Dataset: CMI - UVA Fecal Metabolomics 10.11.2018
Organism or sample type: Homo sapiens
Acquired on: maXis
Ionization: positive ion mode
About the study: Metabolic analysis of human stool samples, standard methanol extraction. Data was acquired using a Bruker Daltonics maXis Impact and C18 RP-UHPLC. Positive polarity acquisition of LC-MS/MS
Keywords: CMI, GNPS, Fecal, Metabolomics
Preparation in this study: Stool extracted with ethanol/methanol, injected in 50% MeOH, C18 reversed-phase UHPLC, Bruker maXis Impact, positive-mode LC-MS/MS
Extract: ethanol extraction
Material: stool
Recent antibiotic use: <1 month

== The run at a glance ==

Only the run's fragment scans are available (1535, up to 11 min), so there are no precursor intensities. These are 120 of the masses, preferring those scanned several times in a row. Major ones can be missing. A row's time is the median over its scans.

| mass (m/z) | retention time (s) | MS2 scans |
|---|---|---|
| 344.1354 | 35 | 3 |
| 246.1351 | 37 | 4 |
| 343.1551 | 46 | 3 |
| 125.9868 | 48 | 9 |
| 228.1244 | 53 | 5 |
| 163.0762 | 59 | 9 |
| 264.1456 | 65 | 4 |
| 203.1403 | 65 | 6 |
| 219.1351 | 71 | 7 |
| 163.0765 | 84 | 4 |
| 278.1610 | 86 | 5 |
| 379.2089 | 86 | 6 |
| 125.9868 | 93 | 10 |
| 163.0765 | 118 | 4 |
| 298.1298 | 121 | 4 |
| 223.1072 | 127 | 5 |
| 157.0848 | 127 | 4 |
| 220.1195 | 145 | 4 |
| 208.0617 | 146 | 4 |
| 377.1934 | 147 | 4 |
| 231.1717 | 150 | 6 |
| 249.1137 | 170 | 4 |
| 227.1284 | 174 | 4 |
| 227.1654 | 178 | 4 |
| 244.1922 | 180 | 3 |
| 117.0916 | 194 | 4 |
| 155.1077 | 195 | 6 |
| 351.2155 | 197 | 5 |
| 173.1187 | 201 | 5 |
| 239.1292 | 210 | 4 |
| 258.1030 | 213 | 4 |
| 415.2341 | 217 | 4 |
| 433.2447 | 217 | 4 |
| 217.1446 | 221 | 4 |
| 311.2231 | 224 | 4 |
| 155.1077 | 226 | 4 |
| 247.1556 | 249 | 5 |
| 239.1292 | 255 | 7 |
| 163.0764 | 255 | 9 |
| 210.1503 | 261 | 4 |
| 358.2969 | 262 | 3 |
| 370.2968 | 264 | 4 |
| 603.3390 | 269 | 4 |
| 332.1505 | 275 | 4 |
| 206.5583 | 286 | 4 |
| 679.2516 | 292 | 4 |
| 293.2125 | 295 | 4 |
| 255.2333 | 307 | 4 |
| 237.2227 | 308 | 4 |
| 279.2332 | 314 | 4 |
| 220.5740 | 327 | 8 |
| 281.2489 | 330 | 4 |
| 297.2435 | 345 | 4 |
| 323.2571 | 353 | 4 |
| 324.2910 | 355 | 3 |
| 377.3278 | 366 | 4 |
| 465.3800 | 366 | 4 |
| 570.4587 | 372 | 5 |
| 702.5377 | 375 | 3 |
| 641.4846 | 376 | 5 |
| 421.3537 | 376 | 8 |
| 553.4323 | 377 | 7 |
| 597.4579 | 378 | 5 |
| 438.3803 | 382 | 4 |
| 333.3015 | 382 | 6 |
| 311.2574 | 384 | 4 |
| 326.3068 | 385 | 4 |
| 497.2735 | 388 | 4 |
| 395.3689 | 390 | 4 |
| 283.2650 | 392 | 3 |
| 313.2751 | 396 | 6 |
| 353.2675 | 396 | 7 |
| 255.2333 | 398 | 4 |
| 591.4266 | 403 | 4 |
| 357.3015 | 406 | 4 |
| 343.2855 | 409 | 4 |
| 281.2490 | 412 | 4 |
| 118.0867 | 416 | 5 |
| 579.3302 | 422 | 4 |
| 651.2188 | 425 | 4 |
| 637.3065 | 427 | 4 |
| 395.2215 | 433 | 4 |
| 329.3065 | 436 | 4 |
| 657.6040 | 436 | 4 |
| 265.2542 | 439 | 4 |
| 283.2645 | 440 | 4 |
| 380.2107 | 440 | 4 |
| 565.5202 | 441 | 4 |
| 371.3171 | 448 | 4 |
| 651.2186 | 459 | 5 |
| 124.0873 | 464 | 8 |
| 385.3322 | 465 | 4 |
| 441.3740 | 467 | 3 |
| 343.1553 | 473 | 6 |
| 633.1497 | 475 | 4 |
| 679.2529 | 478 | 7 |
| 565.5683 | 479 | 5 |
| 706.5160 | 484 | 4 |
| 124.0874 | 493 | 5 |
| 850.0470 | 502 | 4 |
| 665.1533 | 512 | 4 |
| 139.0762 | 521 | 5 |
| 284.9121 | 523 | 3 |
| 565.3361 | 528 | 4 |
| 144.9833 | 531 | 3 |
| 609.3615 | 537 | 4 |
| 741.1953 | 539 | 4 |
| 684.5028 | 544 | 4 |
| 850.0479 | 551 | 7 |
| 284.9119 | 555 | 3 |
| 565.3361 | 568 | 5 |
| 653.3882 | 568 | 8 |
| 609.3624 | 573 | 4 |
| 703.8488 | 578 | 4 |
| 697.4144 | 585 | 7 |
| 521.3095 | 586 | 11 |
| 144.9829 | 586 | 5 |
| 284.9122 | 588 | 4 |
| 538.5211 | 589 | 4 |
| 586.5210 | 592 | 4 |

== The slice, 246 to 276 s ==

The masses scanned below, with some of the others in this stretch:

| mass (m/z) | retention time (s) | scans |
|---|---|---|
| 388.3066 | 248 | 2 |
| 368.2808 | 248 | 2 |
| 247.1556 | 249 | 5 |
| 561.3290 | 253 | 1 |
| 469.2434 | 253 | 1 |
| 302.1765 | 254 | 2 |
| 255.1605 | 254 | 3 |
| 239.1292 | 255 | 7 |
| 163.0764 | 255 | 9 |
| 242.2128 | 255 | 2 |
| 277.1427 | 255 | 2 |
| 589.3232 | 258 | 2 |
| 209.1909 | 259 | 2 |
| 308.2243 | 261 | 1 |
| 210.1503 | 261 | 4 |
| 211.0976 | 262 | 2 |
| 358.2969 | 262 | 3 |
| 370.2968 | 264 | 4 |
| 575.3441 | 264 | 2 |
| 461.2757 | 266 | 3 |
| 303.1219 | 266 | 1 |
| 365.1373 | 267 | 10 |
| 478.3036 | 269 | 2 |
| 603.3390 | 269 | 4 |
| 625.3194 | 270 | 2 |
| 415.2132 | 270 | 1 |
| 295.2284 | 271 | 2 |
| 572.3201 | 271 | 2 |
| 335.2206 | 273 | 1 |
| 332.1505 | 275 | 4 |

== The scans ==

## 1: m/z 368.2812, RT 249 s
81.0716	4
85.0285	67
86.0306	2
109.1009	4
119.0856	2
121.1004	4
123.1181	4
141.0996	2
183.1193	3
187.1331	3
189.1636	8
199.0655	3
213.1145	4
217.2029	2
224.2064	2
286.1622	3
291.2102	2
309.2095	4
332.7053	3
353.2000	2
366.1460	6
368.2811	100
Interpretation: Composition C21H38NO4+; not identified further. (p = 0.97).
Fragment ions: 368.2811 C21H38NO4+ (precursor); 189.1636 C14H21+ (C7H17NO4 lost); 123.1181 C9H15+; 109.1009 C8H13+; 85.0285 C4H5O2+

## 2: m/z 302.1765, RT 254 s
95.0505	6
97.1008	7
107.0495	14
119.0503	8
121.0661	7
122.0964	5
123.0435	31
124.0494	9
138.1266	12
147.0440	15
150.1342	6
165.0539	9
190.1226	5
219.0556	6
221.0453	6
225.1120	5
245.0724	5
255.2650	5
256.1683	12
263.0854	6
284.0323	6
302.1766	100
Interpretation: Composition C18H24NO3+; not identified further.

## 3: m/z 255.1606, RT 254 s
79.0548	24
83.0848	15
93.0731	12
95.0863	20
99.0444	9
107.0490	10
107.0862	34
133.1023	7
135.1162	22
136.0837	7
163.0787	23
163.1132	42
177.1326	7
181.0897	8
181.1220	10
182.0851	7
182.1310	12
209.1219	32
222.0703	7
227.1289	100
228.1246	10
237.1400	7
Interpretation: Composition C14H23O4+; not identified further. (p = 0.91).
Candidates for C14H22O4 [M+H]+, with the chance of each: 0.14 CCOC(=O)CC1(C)CCC2C1C(=O)OC2(C)C; 0.86 not listed
Fragment ions: 227.1289 C12H19O4+ (C2H4 lost); 163.1132 C11H15O+ (C3H8O3 lost); 133.1023 C10H13+ (C4H10O4 lost); 107.0862 C8H11+ (C6H12O4 lost); 107.0490 C7H7O+ (C7H16O3 lost); 99.0444 C5H7O2+ (C9H16O2 lost); 95.0863 C7H11+ (C7H12O4 lost); 79.0548 C6H7+ (C8H16O4 lost)

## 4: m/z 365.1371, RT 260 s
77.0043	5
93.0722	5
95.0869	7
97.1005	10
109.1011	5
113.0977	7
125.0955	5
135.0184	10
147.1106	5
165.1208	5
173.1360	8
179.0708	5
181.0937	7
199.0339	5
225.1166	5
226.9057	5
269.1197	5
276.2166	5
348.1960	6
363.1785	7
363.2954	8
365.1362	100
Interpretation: Tentative composition C20H22NaO5+. A better scan would help confirm this.

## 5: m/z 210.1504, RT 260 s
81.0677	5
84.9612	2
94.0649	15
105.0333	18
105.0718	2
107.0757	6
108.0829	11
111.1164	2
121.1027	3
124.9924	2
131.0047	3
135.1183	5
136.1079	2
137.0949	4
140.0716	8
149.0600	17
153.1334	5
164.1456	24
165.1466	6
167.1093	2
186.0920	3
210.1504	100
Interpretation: Tentative composition C12H20NO2+.

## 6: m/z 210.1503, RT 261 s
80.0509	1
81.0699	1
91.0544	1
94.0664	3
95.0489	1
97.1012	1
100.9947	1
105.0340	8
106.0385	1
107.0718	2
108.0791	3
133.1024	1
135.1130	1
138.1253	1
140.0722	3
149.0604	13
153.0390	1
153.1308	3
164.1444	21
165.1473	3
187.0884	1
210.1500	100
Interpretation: Composition C12H20NO2+; not identified further. A better scan would help confirm this. (p = 0.96).
Fragment ions: 210.1500 C12H20NO2+ (precursor); 164.1444 C11H18N+ (CH2O2 lost); 133.1024 C10H13+ (C2H7NO2 lost); 105.0340 C7H5O+; 97.1012 C7H13+ (C5H7NO2 lost); 95.0489 C6H7O+ (C6H13NO lost); 94.0664 C6H8N+ (C6H12O2 lost); 91.0544 C7H7+ (C5H13NO2 lost); 81.0699 C6H9+ (C6H11NO2 lost)

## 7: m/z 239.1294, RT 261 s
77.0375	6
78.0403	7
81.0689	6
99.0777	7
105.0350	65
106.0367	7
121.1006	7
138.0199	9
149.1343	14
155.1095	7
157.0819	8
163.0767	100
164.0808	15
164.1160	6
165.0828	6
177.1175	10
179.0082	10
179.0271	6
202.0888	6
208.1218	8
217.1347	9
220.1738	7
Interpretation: Tentative composition C13H19O4+.

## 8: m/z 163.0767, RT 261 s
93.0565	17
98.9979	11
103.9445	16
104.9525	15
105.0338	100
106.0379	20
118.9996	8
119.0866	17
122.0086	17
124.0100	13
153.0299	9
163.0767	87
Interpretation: Composition C10H11O2+; not identified further. A better scan would help confirm this. (p = 0.92).
Candidates, with the chance of each: 0.30 Allyl benzoate, C=CCOC(=O)c1ccccc1 as [M+H]+; 0.09 Benzoylacetone, CC(=O)CC(=O)c1ccccc1 as [M+H]+; 0.05 3-hydroxypropyl benzoate, O=C(OCCCO)c1ccccc1 as [M+H-H2O]+; 0.56 not listed
Fragment ions: 163.0767 C10H11O2+ (precursor); 119.0866 C9H11+ (CO2 lost); 105.0338 C7H5O+ (C3H6O lost)

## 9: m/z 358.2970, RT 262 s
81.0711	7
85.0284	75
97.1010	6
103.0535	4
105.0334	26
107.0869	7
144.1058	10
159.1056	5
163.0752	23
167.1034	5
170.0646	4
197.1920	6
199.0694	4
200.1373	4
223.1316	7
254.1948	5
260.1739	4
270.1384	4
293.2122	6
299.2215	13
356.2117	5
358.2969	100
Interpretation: Tentative composition C20H40NO4+. (p = 0.83).
Fragment ions: 358.2969 C20H40NO4+ (precursor); 163.0752 C10H11O2+; 107.0869 C8H11+; 105.0334 C7H5O+; 97.1010 C7H13+; 85.0284 C4H5O2+; 81.0711 C6H9+

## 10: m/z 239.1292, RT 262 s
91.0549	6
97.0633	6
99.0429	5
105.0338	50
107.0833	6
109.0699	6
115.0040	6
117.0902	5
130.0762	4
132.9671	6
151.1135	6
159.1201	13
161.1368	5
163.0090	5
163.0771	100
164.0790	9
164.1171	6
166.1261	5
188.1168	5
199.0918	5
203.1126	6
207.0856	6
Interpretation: Composition C13H19O4+; not identified further. A better scan would help confirm this. Much of the strong signal is not assigned to this ion.

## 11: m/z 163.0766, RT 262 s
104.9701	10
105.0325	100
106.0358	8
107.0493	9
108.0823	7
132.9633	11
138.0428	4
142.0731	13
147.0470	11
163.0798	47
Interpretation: Tentative composition C10H11O2+. A better scan would help confirm this.

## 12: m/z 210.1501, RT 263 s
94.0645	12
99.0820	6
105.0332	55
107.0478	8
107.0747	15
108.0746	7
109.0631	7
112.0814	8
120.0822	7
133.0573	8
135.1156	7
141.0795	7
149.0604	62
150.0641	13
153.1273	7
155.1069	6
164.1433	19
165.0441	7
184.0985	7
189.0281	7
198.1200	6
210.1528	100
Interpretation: Mass differences fit CH2O2 to 164.1433. Low-mass fragments fit 155.1069 C9H15O2+.

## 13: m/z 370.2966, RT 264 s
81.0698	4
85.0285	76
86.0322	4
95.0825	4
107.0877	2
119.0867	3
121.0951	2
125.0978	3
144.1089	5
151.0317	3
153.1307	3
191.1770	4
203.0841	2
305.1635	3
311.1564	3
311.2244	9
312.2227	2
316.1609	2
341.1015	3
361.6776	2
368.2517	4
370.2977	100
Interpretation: Composition C21H40NO4+; not identified further. (p = 1.00).
Fragment ions: 370.2977 C21H40NO4+ (precursor); 85.0285 C4H5O2+; 81.0698 C6H9+

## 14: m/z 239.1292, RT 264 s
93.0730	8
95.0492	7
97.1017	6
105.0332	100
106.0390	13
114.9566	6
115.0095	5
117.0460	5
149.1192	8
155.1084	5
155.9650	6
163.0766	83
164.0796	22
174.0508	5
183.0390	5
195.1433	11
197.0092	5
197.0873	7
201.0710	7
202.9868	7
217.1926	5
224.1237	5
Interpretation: C13H19O4+; most likely C13H18O4 as [M+H]+. No structure assigned. A better scan would help confirm this. (p = 0.93).
Candidates for C13H18O4 [M+H]+, with the chance of each: 0.11 1-(2-hydroxypropoxy)propan-2-yl benzoate, CC(O)COCC(C)OC(=O)c1ccccc1; 0.08 3-(3-hydroxypropoxy)propyl benzoate, O=C(OCCCOCCCO)c1ccccc1; 0.07 2-(2-hydroxypropoxy)propyl benzoate, CC(O)COC(C)COC(=O)c1ccccc1; 0.05 1-(1-hydroxypropan-2-yloxy)propan-2-yl benzoate, CC(CO)OCC(C)OC(=O)c1ccccc1; 0.04 2-(1-hydroxypropan-2-yloxy)propyl benzoate, CC(CO)OC(C)COC(=O)c1ccccc1; 0.65 not listed
Fragment ions: 163.0766 C10H11O2+ (C3H8O2 lost); 105.0332 C7H5O+ (C6H14O3 lost); 97.1017 C7H13+ (C6H6O4 lost); 95.0492 C6H7O+ (C7H12O3 lost)

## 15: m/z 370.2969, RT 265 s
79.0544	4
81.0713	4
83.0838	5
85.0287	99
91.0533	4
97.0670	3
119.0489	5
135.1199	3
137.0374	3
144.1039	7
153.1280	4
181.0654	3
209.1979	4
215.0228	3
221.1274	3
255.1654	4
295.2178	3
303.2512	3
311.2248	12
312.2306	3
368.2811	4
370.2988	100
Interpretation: Level 3: CAR 14:1 | C21H39NO4 | [M+H]+.
Fragment ions: 370.2988 C21H40NO4+ (precursor); 119.0489 C8H7O+; 85.0287 C4H5O2+

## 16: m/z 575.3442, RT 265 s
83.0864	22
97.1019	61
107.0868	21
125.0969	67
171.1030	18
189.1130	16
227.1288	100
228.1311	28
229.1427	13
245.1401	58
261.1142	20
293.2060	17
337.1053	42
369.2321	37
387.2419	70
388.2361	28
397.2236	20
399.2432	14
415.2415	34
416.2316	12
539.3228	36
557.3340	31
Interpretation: Tentative composition C29H51O11+.
Fragment ions: 557.3340 C29H49O10+ (H2O lost); 539.3228 C29H47O9+ (2 H2O lost); 397.2236 C21H33O7+ (C8H18O4 lost); 245.1401 C12H21O5+; 227.1288 C12H19O4+; 189.1130 C9H17O4+; 171.1030 C9H15O3+; 125.0969 C8H13O+; 107.0868 C8H11+; 97.1019 C7H13+; 83.0864 C6H11+

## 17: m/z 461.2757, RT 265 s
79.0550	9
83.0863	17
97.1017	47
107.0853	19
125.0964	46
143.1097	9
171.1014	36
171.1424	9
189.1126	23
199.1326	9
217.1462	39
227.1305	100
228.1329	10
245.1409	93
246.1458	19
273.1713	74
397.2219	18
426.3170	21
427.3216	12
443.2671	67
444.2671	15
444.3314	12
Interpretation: Tentative composition C23H41O9+. A better scan would help confirm this.

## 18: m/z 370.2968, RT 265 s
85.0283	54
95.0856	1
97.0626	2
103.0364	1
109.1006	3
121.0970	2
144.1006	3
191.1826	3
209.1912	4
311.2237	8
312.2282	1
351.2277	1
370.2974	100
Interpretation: Composition C21H40NO4+; not identified further. A better scan would help confirm this. (p = 0.97).
Fragment ions: 370.2974 C21H40NO4+ (precursor); 311.2237 C18H31O4+ (C3H9N lost); 209.1912 C14H25O+ (C7H15NO3 lost); 109.1006 C8H13+; 85.0283 C4H5O2+

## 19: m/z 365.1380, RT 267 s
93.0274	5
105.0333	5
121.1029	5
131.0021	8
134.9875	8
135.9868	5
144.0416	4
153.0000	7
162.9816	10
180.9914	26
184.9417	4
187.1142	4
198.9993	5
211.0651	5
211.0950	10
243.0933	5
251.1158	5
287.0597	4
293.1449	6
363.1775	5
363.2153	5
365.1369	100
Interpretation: Tentative composition C20H22NaO5+. A better scan would help confirm this.

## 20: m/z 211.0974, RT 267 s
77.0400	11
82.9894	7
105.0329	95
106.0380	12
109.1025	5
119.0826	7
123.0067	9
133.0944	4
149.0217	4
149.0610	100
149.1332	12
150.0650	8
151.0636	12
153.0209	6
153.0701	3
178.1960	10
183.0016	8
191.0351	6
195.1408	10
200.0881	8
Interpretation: Likely 2-(2-Hydroxyethoxy)ethyl benzoate, O=C(OCCOCCO)c1ccccc1 (C11H14O4, [M+H]+). A better scan would help confirm this. (p = 0.71).
Candidates for C11H14O4 [M+H]+, with the chance of each: 0.71 2-(2-Hydroxyethoxy)ethyl benzoate, O=C(OCCOCCO)c1ccccc1; 0.29 not listed
Fragment ions: 149.0610 C9H9O2+ (C2H6O2 lost); 109.1025 C8H13+ (C3H2O4 lost); 105.0329 C7H5O+ benzoyl

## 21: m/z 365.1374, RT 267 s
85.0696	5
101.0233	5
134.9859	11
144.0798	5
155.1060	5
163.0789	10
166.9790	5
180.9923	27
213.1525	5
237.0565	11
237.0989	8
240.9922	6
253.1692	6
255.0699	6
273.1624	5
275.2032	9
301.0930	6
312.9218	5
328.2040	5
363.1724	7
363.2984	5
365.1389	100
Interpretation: Tentative composition C20H22NaO5+. A better scan would help confirm this.

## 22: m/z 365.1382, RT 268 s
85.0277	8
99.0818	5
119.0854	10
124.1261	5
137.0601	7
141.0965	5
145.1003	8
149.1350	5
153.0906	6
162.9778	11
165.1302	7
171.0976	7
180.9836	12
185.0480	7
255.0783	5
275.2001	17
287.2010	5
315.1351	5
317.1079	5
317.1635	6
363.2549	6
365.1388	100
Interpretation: Tentative composition C20H22NaO5+. A better scan would help confirm this.

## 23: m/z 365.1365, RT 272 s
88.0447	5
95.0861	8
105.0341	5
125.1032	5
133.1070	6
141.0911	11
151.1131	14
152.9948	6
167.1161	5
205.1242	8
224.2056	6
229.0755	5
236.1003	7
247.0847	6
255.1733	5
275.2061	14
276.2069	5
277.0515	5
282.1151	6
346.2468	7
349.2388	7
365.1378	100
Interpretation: Tentative composition C20H22NaO5+. A better scan would help confirm this.

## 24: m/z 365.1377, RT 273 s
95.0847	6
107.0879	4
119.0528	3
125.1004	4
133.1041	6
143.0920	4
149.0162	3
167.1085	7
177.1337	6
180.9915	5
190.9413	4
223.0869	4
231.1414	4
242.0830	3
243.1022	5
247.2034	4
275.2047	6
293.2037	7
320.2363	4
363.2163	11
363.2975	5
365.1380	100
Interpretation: Tentative composition C20H22NaO5+. A better scan would help confirm this.

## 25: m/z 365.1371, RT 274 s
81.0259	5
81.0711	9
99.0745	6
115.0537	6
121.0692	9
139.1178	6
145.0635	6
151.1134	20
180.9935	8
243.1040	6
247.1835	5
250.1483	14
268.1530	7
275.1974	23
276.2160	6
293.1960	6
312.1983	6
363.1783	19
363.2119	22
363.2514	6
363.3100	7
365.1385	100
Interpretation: Tentative composition C20H22NaO5+. A better scan would help confirm this.

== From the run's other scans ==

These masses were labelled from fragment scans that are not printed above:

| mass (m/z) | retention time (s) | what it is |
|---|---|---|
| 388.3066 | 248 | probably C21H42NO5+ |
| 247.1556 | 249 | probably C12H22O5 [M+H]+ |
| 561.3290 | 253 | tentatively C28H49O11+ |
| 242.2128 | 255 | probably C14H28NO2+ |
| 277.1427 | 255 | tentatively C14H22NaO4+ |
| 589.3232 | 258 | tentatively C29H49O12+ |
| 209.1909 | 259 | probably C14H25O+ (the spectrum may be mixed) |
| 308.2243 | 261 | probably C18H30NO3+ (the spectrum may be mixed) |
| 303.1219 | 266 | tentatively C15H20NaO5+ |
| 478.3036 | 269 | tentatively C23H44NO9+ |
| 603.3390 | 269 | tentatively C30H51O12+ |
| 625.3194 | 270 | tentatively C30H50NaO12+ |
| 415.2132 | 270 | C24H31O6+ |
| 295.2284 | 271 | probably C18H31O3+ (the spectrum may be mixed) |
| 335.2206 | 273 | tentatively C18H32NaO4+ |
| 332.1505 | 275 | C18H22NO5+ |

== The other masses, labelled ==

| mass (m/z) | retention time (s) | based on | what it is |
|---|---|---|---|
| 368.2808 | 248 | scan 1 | C21H38NO4+ |
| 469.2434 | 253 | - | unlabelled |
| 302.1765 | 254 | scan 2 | probably C18H24NO3+ |
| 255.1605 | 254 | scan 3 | C14H23O4+ |
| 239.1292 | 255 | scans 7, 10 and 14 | probably C13H18O4 [M+H]+ |
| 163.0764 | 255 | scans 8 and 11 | probably C10H11O2+ |
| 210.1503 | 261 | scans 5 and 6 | tentatively C12H20NO2+ |
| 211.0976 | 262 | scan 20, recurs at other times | likely 2-(2-Hydroxyethoxy)ethyl benzoate, C11H14O4 [M+H]+, usually a lab contaminant (perhaps background, or a peak's tail) |
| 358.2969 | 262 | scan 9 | tentatively C20H40NO4+ |
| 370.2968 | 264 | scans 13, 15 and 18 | CAR 14:1, C21H39NO4 [M+H]+ |
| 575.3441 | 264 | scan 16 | tentatively C29H51O11+ |
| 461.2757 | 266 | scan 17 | tentatively C23H41O9+ |
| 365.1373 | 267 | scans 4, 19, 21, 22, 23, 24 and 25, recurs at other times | tentatively C20H22NaO5+ (perhaps background, or a peak's tail) |
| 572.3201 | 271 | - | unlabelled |